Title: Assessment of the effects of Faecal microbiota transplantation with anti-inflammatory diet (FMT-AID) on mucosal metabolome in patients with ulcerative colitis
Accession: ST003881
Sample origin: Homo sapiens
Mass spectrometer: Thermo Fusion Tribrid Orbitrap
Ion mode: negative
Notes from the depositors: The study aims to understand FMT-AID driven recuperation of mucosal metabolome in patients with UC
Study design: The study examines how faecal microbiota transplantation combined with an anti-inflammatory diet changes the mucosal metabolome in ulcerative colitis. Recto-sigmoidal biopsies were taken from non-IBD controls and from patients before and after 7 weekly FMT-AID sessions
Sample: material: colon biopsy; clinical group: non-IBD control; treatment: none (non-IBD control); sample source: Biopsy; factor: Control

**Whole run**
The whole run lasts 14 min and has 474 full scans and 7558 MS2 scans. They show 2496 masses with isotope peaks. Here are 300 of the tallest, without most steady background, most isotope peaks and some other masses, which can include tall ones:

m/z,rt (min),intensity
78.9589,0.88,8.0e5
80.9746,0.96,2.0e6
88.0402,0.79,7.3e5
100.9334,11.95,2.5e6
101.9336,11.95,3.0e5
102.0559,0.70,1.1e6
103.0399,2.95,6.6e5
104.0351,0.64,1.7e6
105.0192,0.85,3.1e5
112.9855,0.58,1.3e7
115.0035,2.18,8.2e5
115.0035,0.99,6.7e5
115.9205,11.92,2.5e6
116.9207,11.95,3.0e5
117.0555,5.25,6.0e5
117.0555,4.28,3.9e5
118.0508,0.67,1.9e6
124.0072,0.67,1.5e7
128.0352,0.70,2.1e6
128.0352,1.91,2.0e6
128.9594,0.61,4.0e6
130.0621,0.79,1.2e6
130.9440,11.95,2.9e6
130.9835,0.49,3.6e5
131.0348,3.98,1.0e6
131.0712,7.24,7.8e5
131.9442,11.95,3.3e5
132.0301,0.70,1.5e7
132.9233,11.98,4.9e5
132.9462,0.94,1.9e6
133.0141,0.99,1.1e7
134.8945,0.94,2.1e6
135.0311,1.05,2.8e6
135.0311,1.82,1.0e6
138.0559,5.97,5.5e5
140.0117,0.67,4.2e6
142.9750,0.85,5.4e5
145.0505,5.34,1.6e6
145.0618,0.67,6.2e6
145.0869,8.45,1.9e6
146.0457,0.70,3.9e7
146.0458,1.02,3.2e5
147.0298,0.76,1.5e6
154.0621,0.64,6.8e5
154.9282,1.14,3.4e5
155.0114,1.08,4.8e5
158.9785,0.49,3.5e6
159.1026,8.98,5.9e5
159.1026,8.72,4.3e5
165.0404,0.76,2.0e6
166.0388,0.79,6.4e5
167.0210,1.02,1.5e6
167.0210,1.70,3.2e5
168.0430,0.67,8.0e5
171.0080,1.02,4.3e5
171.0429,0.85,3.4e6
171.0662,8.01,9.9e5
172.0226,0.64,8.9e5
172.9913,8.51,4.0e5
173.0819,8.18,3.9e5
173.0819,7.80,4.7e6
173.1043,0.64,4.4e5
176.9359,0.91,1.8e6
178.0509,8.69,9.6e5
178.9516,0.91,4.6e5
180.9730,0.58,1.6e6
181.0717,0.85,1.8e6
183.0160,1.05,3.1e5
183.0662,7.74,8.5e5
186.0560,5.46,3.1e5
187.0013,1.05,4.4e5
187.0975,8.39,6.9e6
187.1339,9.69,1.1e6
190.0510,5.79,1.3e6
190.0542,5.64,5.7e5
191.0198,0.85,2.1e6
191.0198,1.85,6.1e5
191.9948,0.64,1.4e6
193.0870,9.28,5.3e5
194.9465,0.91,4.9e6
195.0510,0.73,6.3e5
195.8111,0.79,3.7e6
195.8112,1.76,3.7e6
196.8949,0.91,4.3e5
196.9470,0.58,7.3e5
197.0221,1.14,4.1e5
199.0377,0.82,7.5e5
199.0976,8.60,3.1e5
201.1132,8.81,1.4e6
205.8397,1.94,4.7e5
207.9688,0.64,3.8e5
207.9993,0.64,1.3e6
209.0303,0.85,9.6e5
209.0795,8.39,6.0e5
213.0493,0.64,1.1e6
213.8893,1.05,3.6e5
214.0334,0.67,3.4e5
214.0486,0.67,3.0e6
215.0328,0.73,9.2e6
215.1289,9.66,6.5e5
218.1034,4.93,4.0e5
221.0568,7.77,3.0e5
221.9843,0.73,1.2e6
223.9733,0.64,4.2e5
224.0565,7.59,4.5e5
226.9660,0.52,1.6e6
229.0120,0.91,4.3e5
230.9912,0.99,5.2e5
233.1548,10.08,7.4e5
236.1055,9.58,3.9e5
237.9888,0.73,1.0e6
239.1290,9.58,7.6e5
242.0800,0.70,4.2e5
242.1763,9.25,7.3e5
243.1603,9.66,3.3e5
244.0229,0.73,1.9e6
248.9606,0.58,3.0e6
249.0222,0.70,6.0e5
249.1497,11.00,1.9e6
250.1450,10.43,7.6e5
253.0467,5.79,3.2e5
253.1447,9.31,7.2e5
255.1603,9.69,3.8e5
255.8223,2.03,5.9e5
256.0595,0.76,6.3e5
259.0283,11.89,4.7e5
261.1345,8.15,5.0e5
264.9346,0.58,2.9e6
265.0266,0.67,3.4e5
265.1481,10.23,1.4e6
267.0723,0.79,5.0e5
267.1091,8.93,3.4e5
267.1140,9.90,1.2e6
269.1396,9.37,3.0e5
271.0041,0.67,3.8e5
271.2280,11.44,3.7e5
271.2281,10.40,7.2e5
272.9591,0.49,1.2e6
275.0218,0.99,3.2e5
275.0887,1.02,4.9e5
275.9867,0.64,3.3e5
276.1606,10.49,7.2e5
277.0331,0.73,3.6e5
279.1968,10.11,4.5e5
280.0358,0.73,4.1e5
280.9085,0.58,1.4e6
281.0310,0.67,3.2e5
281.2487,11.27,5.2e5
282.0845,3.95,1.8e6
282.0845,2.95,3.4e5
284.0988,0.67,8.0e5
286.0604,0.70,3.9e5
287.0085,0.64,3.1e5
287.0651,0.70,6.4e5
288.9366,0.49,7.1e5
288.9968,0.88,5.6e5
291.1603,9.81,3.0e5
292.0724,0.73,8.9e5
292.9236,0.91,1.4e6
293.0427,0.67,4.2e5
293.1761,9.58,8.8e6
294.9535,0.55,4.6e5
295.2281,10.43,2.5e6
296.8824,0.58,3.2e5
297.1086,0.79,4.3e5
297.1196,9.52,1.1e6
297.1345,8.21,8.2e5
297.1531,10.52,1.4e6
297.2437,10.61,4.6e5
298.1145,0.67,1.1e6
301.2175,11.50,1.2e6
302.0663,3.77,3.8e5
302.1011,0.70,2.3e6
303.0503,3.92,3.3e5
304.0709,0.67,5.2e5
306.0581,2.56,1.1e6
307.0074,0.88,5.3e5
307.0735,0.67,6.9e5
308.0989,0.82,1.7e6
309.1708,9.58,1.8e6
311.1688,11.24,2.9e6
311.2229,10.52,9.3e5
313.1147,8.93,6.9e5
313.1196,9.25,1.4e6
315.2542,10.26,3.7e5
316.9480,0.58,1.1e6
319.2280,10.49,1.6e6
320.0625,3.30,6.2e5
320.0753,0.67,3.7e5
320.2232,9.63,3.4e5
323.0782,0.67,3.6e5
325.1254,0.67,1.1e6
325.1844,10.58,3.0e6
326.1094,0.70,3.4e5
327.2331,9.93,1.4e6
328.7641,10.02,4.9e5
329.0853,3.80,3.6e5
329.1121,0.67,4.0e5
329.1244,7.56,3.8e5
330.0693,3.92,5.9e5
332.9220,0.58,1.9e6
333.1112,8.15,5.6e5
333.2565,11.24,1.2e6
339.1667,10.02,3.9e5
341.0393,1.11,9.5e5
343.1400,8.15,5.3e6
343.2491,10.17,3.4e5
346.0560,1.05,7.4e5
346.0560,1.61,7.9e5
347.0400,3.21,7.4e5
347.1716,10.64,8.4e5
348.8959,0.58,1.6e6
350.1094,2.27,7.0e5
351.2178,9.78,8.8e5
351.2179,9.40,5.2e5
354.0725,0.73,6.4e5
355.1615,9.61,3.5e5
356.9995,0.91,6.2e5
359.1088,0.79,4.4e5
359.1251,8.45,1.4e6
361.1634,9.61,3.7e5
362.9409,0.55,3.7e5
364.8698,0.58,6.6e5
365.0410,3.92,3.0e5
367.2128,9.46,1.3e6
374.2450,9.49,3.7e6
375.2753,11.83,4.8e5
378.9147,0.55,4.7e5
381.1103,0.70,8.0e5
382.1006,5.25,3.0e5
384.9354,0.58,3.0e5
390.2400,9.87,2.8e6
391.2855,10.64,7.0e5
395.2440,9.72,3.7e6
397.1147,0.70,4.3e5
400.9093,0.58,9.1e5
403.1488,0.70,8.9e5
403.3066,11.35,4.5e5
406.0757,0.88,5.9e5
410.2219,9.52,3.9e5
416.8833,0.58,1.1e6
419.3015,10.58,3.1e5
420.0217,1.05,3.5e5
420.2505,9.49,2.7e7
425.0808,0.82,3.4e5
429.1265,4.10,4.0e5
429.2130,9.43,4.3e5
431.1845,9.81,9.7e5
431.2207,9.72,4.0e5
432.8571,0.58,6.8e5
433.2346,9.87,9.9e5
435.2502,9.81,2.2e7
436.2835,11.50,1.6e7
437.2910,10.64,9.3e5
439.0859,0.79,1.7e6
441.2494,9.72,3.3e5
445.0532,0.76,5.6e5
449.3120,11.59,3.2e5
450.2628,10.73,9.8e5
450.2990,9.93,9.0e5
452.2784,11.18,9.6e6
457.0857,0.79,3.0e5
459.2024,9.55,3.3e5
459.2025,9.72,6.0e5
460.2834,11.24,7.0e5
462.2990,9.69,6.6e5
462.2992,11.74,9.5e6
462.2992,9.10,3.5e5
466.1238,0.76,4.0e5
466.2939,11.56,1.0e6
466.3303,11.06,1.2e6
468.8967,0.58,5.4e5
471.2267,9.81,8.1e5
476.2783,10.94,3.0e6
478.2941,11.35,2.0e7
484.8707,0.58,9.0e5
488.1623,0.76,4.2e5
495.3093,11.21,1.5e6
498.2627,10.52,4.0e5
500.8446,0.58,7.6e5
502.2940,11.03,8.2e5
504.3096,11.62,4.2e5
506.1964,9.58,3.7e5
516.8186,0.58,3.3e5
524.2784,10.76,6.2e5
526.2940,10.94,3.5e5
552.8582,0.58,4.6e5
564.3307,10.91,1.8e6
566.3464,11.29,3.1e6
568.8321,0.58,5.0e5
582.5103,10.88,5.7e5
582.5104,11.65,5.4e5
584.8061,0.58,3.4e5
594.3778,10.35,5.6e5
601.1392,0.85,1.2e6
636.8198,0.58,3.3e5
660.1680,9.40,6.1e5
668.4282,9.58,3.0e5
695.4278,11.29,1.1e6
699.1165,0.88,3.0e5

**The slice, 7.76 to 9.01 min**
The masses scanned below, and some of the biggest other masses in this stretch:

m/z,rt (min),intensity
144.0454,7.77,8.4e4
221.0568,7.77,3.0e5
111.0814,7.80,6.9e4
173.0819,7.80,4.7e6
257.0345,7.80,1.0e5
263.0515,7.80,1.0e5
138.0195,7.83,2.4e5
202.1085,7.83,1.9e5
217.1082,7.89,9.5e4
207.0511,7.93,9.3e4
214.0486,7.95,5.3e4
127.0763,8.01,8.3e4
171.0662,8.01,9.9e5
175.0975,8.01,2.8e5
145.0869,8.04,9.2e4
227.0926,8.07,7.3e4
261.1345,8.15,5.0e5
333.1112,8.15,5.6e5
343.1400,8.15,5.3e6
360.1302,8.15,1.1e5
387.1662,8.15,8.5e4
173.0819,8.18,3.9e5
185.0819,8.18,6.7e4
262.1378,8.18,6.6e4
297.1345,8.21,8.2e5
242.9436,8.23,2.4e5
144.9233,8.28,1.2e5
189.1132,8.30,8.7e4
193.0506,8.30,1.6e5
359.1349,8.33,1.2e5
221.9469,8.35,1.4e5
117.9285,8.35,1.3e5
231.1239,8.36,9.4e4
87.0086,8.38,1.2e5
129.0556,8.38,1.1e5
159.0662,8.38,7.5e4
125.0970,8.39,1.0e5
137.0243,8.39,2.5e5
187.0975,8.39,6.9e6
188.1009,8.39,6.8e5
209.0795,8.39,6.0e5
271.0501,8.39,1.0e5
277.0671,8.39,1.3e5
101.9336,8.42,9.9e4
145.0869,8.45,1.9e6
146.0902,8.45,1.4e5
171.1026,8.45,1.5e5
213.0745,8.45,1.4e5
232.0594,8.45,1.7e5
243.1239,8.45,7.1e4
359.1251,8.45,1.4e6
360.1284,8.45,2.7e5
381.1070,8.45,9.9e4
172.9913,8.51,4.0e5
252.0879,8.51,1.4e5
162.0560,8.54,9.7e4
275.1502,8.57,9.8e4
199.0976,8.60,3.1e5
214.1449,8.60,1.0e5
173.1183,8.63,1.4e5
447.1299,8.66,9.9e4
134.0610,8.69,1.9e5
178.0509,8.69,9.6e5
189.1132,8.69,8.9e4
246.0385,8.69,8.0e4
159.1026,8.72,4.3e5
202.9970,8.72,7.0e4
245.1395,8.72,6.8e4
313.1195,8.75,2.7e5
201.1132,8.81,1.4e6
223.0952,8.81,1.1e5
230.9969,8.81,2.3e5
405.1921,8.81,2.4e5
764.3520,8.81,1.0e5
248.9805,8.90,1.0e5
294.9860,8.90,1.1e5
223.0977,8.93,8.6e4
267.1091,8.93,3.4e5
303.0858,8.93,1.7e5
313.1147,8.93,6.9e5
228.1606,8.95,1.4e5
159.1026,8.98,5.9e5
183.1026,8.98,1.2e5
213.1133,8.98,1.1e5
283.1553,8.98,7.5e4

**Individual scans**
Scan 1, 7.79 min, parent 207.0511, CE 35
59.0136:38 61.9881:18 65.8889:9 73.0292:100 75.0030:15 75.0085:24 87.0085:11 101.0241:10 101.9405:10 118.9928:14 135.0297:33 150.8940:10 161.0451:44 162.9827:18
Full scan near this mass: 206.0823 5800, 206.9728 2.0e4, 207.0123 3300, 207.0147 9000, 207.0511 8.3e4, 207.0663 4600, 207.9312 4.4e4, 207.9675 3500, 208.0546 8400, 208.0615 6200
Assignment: Ion formula C7H11O7-; adduct and structure open. (p = 0.99).
Annotated peaks: 59.0136 C2H3O2-; 73.0292 C3H5O2-; 75.0085 C2H3O3-; 87.0085 C3H3O3-; 101.0241 C4H5O3-; 135.0297 C4H7O5- (C3H4O2 lost); 161.0451 C6H9O5- (CH2O2 lost)

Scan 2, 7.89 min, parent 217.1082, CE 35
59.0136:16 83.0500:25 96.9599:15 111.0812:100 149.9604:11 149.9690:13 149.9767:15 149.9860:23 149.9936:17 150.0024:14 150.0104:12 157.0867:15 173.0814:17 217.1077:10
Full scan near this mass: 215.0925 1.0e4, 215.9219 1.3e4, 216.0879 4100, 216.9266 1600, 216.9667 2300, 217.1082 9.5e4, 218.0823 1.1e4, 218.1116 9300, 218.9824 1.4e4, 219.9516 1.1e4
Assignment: Ion formula C10H17O5-; adduct and structure open. (p = 0.92).
Annotated peaks: 59.0136 C2H3O2-; 83.0500 C5H7O-; 111.0812 C7H11O-; 157.0867 C8H13O3- (C2H4O2 lost); 173.0814 C8H13O4- (C2H4O lost); 217.1077 precursor

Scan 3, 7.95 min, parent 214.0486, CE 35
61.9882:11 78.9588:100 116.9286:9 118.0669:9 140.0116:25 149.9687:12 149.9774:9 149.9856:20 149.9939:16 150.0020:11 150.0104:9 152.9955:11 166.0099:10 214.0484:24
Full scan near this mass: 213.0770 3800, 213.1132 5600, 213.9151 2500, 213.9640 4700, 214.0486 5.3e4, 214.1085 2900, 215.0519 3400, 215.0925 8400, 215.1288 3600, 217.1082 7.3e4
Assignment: Ion formula C10H9NNaO3-; adduct and structure open. This ion alone may not settle the call. Some main peaks are unassigned, so the spectrum may be mixed.

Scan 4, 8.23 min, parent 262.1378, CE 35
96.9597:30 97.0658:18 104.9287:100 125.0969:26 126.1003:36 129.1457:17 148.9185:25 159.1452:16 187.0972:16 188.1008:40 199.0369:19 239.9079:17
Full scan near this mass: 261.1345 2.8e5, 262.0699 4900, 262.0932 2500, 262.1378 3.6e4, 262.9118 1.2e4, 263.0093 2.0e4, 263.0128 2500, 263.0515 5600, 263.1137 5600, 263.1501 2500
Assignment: Ion formula C12H21O6-; adduct and structure open. The selected precursor is its M+1 isotope peak.

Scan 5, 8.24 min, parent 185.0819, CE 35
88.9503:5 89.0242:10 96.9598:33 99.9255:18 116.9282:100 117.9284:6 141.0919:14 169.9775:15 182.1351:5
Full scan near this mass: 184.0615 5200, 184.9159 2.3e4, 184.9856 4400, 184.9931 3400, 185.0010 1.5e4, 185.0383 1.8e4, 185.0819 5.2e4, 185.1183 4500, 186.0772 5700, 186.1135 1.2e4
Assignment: Not annotated. The spectrum may be mixed.

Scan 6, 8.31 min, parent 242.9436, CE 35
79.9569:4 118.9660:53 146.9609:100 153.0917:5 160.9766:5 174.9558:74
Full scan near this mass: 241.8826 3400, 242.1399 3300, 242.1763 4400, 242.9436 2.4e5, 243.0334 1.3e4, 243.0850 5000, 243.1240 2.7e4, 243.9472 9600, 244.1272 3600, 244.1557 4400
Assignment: Reads as inorganic or metal-containing ion. (p = 0.80)

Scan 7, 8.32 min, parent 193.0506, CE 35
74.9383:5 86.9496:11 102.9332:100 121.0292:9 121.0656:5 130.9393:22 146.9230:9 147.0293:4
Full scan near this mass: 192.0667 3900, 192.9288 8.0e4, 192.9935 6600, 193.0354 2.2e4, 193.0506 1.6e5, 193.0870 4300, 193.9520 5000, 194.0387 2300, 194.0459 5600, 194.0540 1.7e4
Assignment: Best ion formula, uncertain: C10H9O4-. Some main peaks are unassigned, so the spectrum may be mixed.

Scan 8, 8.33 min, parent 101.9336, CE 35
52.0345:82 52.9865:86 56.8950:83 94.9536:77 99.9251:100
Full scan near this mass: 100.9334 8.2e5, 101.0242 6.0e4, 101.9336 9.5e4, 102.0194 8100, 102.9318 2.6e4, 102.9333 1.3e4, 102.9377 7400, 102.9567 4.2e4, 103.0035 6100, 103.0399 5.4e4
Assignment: Reads as inorganic or metal-containing ion. (p = 0.65)

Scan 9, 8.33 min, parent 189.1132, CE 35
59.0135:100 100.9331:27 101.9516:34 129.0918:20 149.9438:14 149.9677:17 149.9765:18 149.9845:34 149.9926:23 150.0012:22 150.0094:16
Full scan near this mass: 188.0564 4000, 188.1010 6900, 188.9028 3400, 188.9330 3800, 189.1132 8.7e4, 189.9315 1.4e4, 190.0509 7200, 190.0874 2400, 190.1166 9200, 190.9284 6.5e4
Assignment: Ion formula C9H17O4-; adduct and structure open. Some main peaks are unassigned, so the spectrum may be mixed.

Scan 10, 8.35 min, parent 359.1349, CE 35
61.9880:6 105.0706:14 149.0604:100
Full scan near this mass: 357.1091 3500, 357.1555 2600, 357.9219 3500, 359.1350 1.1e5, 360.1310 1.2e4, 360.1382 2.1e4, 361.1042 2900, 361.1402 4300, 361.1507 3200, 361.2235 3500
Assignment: Ion formula C16H23O9-; adduct and structure open. This scan alone may not settle the call. (p = 0.93).
Annotated peaks: 105.0706 C8H9-; 149.0604 C9H9O2-

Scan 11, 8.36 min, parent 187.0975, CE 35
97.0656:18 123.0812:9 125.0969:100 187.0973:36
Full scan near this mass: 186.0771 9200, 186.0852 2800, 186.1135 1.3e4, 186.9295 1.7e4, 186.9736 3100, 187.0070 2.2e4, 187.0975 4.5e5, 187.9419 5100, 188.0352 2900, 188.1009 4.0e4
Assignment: [M-H]- of Azelaic acid (C9H16O4); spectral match. O=C(O)CCCCCCCC(=O)O A positional isomer or stereoisomer could give the same spectrum. Belongs to Lipids and lipid-like molecules / Fatty Acyls.
Annotated peaks: 97.0656 C6H9O- (C3H6O3 lost); 123.0812 C8H11O- (CH2O2 + H2O lost); 125.0969 C8H13O- (CH2O3 lost); 187.0973 precursor

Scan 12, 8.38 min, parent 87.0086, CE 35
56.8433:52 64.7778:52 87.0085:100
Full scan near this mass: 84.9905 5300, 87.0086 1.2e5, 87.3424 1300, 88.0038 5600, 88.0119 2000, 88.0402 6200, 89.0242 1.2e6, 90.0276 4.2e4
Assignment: Ion formula C3H3O3-; adduct and structure open. May be an in-source fragment. Some main peaks are unassigned, so the spectrum may be mixed.

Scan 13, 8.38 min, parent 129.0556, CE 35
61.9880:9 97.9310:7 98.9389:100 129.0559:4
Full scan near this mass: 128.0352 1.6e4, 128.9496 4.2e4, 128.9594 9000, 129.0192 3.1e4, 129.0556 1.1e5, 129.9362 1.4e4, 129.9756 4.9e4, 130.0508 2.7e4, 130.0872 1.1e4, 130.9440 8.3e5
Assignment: Best ion formula, uncertain: C6H9O3-. This scan alone may not settle the call. Some main peaks are unassigned, so the spectrum may be mixed.

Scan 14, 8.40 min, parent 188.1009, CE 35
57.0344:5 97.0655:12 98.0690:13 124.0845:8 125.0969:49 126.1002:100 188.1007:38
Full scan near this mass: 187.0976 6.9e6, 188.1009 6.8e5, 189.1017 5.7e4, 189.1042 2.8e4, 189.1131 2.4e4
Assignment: Ion formula C9H15O4-; adduct and structure open. The selected precursor is its M+1 isotope peak.

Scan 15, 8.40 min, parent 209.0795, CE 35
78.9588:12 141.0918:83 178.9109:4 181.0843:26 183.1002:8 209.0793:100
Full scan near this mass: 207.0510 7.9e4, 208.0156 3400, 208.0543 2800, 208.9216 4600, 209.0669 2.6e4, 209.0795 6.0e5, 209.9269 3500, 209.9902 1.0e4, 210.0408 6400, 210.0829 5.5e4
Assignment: Elutes with scan 11, and together they fit one molecule, C9H16O4, as [M-H]- there and [M+Na-2H]- here. That would make the ion C9H14NaO4-.
Annotated peaks: 141.0918 C8H13O2- (CHNaO2 lost); 181.0843 C8H14NaO3- (CO lost); 209.0793 precursor

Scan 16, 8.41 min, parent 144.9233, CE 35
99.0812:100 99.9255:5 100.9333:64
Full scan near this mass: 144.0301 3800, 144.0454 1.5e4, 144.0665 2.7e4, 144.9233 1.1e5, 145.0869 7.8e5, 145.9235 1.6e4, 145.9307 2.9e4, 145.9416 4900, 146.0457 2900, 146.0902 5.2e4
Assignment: Reads as inorganic or metal-containing ion. (p = 0.80) The spectrum may be mixed.

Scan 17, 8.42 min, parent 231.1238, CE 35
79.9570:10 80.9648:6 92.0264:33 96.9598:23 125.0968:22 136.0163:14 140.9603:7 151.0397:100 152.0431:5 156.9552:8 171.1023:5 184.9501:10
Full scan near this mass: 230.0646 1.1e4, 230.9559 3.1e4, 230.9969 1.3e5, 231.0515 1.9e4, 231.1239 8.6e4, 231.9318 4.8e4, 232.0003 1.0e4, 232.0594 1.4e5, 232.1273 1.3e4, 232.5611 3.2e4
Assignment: Ion formula C11H19O5-; adduct and structure open. (p = 0.94).
Annotated peaks: 92.0264 C6H4O-•; 125.0968 C8H13O-; 151.0397 C8H7O3-; 171.1023 C9H15O3- (C2H4O2 lost)

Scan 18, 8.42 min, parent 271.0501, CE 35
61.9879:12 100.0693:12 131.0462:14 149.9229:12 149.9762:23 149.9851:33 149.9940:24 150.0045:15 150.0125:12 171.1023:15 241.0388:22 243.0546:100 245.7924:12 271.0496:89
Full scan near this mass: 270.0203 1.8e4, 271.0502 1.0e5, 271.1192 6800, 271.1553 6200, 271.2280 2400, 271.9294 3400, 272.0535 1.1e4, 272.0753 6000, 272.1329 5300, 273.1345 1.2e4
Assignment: Neutral losses: CO to 243.0546, CH2O to 241.0388. Tentative formulas, best first: C9H11N4O4S- 0.11.

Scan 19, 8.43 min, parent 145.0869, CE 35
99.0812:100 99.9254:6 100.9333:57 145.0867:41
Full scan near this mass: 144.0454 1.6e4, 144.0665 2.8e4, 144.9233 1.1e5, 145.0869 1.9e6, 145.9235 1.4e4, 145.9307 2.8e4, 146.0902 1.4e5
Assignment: Neutral losses: CH2O2 to 99.0812.

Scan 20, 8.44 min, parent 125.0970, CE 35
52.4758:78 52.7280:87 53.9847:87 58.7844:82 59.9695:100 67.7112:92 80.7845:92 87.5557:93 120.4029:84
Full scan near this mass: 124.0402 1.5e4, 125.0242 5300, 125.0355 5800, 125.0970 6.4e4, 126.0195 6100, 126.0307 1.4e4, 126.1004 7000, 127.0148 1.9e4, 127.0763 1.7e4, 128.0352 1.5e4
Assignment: Comes out with scan 11, whose fragments include this mass, so it may be a piece broken off in the ion source. Without that clue: Ion formula C8H13O-; adduct and structure open. May be an in-source fragment. Some main peaks are unassigned, so the spectrum may be mixed.

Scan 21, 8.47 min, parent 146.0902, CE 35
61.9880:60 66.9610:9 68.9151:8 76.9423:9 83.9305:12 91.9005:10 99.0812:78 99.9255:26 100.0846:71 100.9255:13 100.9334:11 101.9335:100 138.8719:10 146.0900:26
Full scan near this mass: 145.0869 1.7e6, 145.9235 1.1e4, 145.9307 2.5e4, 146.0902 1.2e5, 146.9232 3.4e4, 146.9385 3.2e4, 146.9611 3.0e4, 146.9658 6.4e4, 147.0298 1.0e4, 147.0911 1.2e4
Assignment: Neutral losses: CH2O2 to 100.0846.

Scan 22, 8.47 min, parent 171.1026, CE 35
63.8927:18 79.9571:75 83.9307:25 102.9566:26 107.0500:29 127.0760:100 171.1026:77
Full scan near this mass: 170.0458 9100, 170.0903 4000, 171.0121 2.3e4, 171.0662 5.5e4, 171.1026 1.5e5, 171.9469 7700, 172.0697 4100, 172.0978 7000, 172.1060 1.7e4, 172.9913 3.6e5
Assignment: Best ion formula, uncertain: C9H15O3-.

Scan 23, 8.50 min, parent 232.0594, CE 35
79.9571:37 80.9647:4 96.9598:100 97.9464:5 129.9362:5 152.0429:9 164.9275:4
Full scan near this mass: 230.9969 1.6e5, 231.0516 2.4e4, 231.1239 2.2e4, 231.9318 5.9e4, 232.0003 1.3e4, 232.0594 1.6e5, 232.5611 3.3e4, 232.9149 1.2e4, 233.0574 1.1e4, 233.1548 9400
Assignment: Reads as inorganic or metal-containing ion. (p = 0.80)

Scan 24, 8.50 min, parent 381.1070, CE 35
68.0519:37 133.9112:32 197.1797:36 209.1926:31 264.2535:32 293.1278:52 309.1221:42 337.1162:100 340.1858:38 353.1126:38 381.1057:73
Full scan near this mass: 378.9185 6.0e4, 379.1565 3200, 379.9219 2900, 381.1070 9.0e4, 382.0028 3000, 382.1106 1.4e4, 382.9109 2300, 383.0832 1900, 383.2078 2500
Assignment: Best ion formula, uncertain: C18H18N2NaO6-. This ion alone may not settle the call.

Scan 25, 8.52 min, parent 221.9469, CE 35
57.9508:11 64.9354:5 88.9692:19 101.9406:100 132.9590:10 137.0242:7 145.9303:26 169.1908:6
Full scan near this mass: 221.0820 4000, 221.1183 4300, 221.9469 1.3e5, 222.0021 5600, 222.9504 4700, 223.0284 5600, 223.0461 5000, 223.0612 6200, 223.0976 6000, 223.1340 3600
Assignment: Reads as inorganic or metal-containing ion. (p = 0.80)

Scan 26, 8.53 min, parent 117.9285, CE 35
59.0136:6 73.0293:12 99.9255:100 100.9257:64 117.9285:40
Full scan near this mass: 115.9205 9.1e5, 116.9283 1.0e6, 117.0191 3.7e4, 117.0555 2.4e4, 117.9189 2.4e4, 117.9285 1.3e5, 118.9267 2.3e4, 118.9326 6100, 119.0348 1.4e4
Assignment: Reads as inorganic or metal-containing ion. (p = 0.80)

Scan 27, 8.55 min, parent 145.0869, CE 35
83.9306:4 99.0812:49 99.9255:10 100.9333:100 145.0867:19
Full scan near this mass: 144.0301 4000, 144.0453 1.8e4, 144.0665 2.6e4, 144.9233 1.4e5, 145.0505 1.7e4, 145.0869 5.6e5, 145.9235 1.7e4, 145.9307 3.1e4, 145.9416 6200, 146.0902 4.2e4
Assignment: Neutral losses: CH2O2 to 99.0812.

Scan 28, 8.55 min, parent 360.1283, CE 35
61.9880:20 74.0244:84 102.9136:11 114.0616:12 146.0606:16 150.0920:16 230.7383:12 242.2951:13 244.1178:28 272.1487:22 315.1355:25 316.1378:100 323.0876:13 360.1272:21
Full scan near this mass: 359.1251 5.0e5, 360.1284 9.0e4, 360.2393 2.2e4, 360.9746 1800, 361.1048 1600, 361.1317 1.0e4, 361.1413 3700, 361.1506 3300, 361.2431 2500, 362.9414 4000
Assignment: Best ion formula, uncertain: C18H19N2O6-. The selected precursor is its M+1 isotope peak.

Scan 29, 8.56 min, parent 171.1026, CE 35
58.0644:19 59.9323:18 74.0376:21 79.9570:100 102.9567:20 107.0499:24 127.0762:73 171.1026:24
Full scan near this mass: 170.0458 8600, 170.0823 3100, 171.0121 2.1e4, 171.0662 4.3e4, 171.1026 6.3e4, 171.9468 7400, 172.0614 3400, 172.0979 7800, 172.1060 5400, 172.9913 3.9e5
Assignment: Best ion formula, uncertain: C9H15O3-. The spectrum may be mixed.

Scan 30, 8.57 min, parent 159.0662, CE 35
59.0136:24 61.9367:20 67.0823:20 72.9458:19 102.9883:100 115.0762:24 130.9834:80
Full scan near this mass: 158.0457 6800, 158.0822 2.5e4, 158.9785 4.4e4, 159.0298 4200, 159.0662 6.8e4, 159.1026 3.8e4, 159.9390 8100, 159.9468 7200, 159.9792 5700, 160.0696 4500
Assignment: Best ion formula, uncertain: C7H11O4-. Some main peaks are unassigned, so the spectrum may be mixed. The spectrum may be mixed.

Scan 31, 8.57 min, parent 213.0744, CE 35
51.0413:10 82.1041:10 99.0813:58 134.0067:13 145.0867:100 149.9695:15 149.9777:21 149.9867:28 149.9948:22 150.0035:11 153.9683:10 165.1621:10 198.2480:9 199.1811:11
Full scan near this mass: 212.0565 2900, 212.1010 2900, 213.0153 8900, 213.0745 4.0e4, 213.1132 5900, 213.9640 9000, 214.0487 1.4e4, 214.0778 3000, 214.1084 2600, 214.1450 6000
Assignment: Unknown.

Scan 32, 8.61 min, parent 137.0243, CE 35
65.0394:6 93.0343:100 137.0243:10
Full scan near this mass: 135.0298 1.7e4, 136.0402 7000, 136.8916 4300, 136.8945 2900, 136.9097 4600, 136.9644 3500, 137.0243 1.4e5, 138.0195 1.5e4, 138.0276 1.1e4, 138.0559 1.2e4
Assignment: Ion C7H5O3-, likely [M-H]- of C7H6O3; structure open. (p = 0.91).
Annotated peaks: 65.0394 C5H5- (C2O3 lost); 93.0343 C6H5O- (CO2 lost); 137.0243 precursor
Chance of each structure for C7H6O3 [M-H]-: Salicylic acid, O=C(O)c1ccccc1O: 0.39; 4-Hydroxybenzoic acid, O=C(O)c1ccc(O)cc1: 0.13; 5-oxocyclohexa-1,3-diene-1-carboxylic acid, O=C1C=CC=C(C(=O)O)C1: 0.04; none of these: 0.44

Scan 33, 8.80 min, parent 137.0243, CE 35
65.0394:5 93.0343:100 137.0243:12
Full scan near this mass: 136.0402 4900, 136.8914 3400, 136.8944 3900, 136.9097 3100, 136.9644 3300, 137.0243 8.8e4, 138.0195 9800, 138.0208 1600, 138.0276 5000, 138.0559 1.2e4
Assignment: Ion C7H5O3-, likely [M-H]- of C7H6O3; structure open. (p = 0.91).
Annotated peaks: 65.0394 C5H5- (C2O3 lost); 93.0343 C6H5O- (CO2 lost); 137.0243 precursor
Chance of each structure for C7H6O3 [M-H]-: Salicylic acid, O=C(O)c1ccccc1O: 0.39; 4-Hydroxybenzoic acid, O=C(O)c1ccc(O)cc1: 0.13; 5-oxocyclohexa-1,3-diene-1-carboxylic acid, O=C1C=CC=C(C(=O)O)C1: 0.04; none of these: 0.44

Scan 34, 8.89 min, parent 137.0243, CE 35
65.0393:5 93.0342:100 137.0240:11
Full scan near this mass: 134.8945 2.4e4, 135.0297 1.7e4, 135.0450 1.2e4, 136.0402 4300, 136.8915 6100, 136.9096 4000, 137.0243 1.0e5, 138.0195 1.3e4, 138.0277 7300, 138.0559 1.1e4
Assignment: Ion C7H5O3-, likely [M-H]- of C7H6O3; structure open. (p = 0.91).
Annotated peaks: 65.0393 C5H5- (C2O3 lost); 93.0342 C6H5O- (CO2 lost); 137.0240 precursor
Chance of each structure for C7H6O3 [M-H]-: Salicylic acid, O=C(O)c1ccccc1O: 0.39; 4-Hydroxybenzoic acid, O=C(O)c1ccc(O)cc1: 0.13; 5-oxocyclohexa-1,3-diene-1-carboxylic acid, O=C1C=CC=C(C(=O)O)C1: 0.04; none of these: 0.44

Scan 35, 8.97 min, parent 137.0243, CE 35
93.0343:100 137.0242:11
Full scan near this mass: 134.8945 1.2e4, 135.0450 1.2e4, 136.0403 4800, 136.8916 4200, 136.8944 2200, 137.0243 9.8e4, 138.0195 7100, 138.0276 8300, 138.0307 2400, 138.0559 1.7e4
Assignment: Ion C7H5O3-, likely [M-H]- of C7H6O3; structure open. (p = 0.98).
Annotated peaks: 93.0343 C6H5O- (CO2 lost); 137.0242 precursor
Chance of each structure for C7H6O3 [M-H]-: Salicylic acid, O=C(O)c1ccccc1O: 0.39; 4-Hydroxybenzoic acid, O=C(O)c1ccc(O)cc1: 0.09; 3-(furan-3-yl)prop-2-enoic acid, O=C(O)C=Cc1ccoc1: 0.04; none of these: 0.48

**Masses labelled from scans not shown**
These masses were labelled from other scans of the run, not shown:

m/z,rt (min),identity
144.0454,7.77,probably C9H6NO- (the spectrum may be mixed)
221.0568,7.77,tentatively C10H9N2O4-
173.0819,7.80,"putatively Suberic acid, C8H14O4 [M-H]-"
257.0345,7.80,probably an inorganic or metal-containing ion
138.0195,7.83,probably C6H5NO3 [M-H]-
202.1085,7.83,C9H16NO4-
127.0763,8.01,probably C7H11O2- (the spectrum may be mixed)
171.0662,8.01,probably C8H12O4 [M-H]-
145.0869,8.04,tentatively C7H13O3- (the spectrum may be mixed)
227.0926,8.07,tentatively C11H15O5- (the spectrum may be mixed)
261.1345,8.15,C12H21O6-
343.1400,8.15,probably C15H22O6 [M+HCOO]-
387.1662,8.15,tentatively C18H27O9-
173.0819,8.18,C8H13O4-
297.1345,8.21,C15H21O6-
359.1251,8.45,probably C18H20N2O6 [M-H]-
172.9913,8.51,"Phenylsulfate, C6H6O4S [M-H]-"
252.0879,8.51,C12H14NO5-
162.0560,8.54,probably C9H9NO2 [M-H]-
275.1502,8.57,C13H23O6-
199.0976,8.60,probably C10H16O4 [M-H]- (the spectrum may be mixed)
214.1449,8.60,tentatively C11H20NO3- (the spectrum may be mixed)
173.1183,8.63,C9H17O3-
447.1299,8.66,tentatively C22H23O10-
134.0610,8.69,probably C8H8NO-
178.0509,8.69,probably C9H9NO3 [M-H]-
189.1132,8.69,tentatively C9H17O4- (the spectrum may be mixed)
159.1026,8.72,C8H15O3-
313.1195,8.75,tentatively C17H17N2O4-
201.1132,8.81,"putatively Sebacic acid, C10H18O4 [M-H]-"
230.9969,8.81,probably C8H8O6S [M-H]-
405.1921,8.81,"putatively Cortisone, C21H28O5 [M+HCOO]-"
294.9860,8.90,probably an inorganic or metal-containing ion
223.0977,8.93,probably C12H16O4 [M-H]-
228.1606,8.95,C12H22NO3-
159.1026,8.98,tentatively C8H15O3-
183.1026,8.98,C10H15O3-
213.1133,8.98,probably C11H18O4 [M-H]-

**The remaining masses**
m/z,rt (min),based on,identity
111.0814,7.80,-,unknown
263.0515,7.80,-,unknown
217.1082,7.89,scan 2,C10H17O5-
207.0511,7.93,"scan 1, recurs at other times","C7H11O7- (perhaps background, or a peak's tail)"
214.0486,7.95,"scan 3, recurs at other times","probably C10H9NNaO3- (the spectrum may be mixed) (perhaps background, or a peak's tail)"
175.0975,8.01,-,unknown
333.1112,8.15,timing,probably [M+Cl]- of the molecule that gives 343.1400 (C15H22O6)
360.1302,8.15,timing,probably [M+NO3]- of the molecule that gives 343.1400 (C15H22O6)
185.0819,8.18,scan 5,unknown
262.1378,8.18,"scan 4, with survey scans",probably an isotope peak of 261.1345
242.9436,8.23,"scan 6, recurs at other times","probably an inorganic or metal-containing ion (perhaps background, or a peak's tail)"
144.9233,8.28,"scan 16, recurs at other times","probably an inorganic or metal-containing ion (perhaps background, or a peak's tail)"
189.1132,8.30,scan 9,probably C9H17O4- (the spectrum may be mixed)
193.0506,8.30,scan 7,tentatively C10H9O4- (the spectrum may be mixed)
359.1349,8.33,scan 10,probably C16H23O9-
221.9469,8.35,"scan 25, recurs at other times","probably an inorganic or metal-containing ion (perhaps background, or a peak's tail)"
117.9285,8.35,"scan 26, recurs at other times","probably an inorganic or metal-containing ion (perhaps background, or a peak's tail)"
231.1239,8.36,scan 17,C11H19O5-
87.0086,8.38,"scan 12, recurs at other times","probably C3H3O3- (the spectrum may be mixed) (perhaps background, or a peak's tail)"
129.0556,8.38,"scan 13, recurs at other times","tentatively C6H9O3- (the spectrum may be mixed) (perhaps background, or a peak's tail)"
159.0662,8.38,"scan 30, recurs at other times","tentatively C7H11O4- (the spectrum may be mixed) (perhaps background, or a peak's tail)"
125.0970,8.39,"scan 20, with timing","C8H13O-, probably an in-source fragment of the molecule that gives 187.0975 (putatively Azelaic acid)"
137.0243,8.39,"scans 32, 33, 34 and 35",probably C7H6O3 [M-H]-
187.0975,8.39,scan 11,"putatively Azelaic acid, C9H16O4 [M-H]-"
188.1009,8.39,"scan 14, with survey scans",probably an isotope peak of 187.0975
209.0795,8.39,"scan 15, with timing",probably [M+Na-2H]- of the molecule that gives 187.0975 (putatively Azelaic acid)
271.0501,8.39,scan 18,unknown
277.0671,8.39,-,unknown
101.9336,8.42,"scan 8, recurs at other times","probably an inorganic or metal-containing ion (perhaps background, or a peak's tail)"
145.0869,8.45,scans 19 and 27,unknown
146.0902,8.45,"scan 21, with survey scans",probably an isotope peak of 145.0869
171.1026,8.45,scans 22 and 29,tentatively C9H15O3-
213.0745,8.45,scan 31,unknown
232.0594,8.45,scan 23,probably an inorganic or metal-containing ion
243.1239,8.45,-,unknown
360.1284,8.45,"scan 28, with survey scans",probably an isotope peak of 359.1251
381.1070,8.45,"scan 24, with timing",probably [M+Na-2H]- of the molecule that gives 359.1251 (C18H20N2O6)
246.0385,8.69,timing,probably [M-H+HCOONa]- of the molecule that gives 178.0509 (C9H9NO3)
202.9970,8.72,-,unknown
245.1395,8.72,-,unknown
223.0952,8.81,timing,probably [M+Na-2H]- of the molecule that gives 201.1132 (putatively Sebacic acid)
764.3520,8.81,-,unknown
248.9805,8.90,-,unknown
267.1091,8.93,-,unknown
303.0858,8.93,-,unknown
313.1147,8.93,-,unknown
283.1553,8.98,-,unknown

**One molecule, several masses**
- At 8.15 min, 3 masses probably come from one molecule, C15H22O6: 343.1400 [M+HCOO]-, 333.1112 [M+Cl]- and 360.1302 [M+NO3]-.
- At 8.39 min, 3 masses probably come from one molecule, putatively Azelaic acid (C9H16O4): 187.0975 [M-H]-, 209.0795 [M+Na-2H]- and 125.0970 fragment.
- At 8.45 min, 2 masses probably come from one molecule, C18H20N2O6: 359.1251 [M-H]- and 381.1070 [M+Na-2H]-.
- At 8.69 min, 2 masses probably come from one molecule, C9H9NO3: 178.0509 [M-H]- and 246.0385 [M-H+HCOONa]-.
- At 8.81 min, 2 masses probably come from one molecule, putatively Sebacic acid (C10H18O4): 201.1132 [M-H]- and 223.0952 [M+Na-2H]-.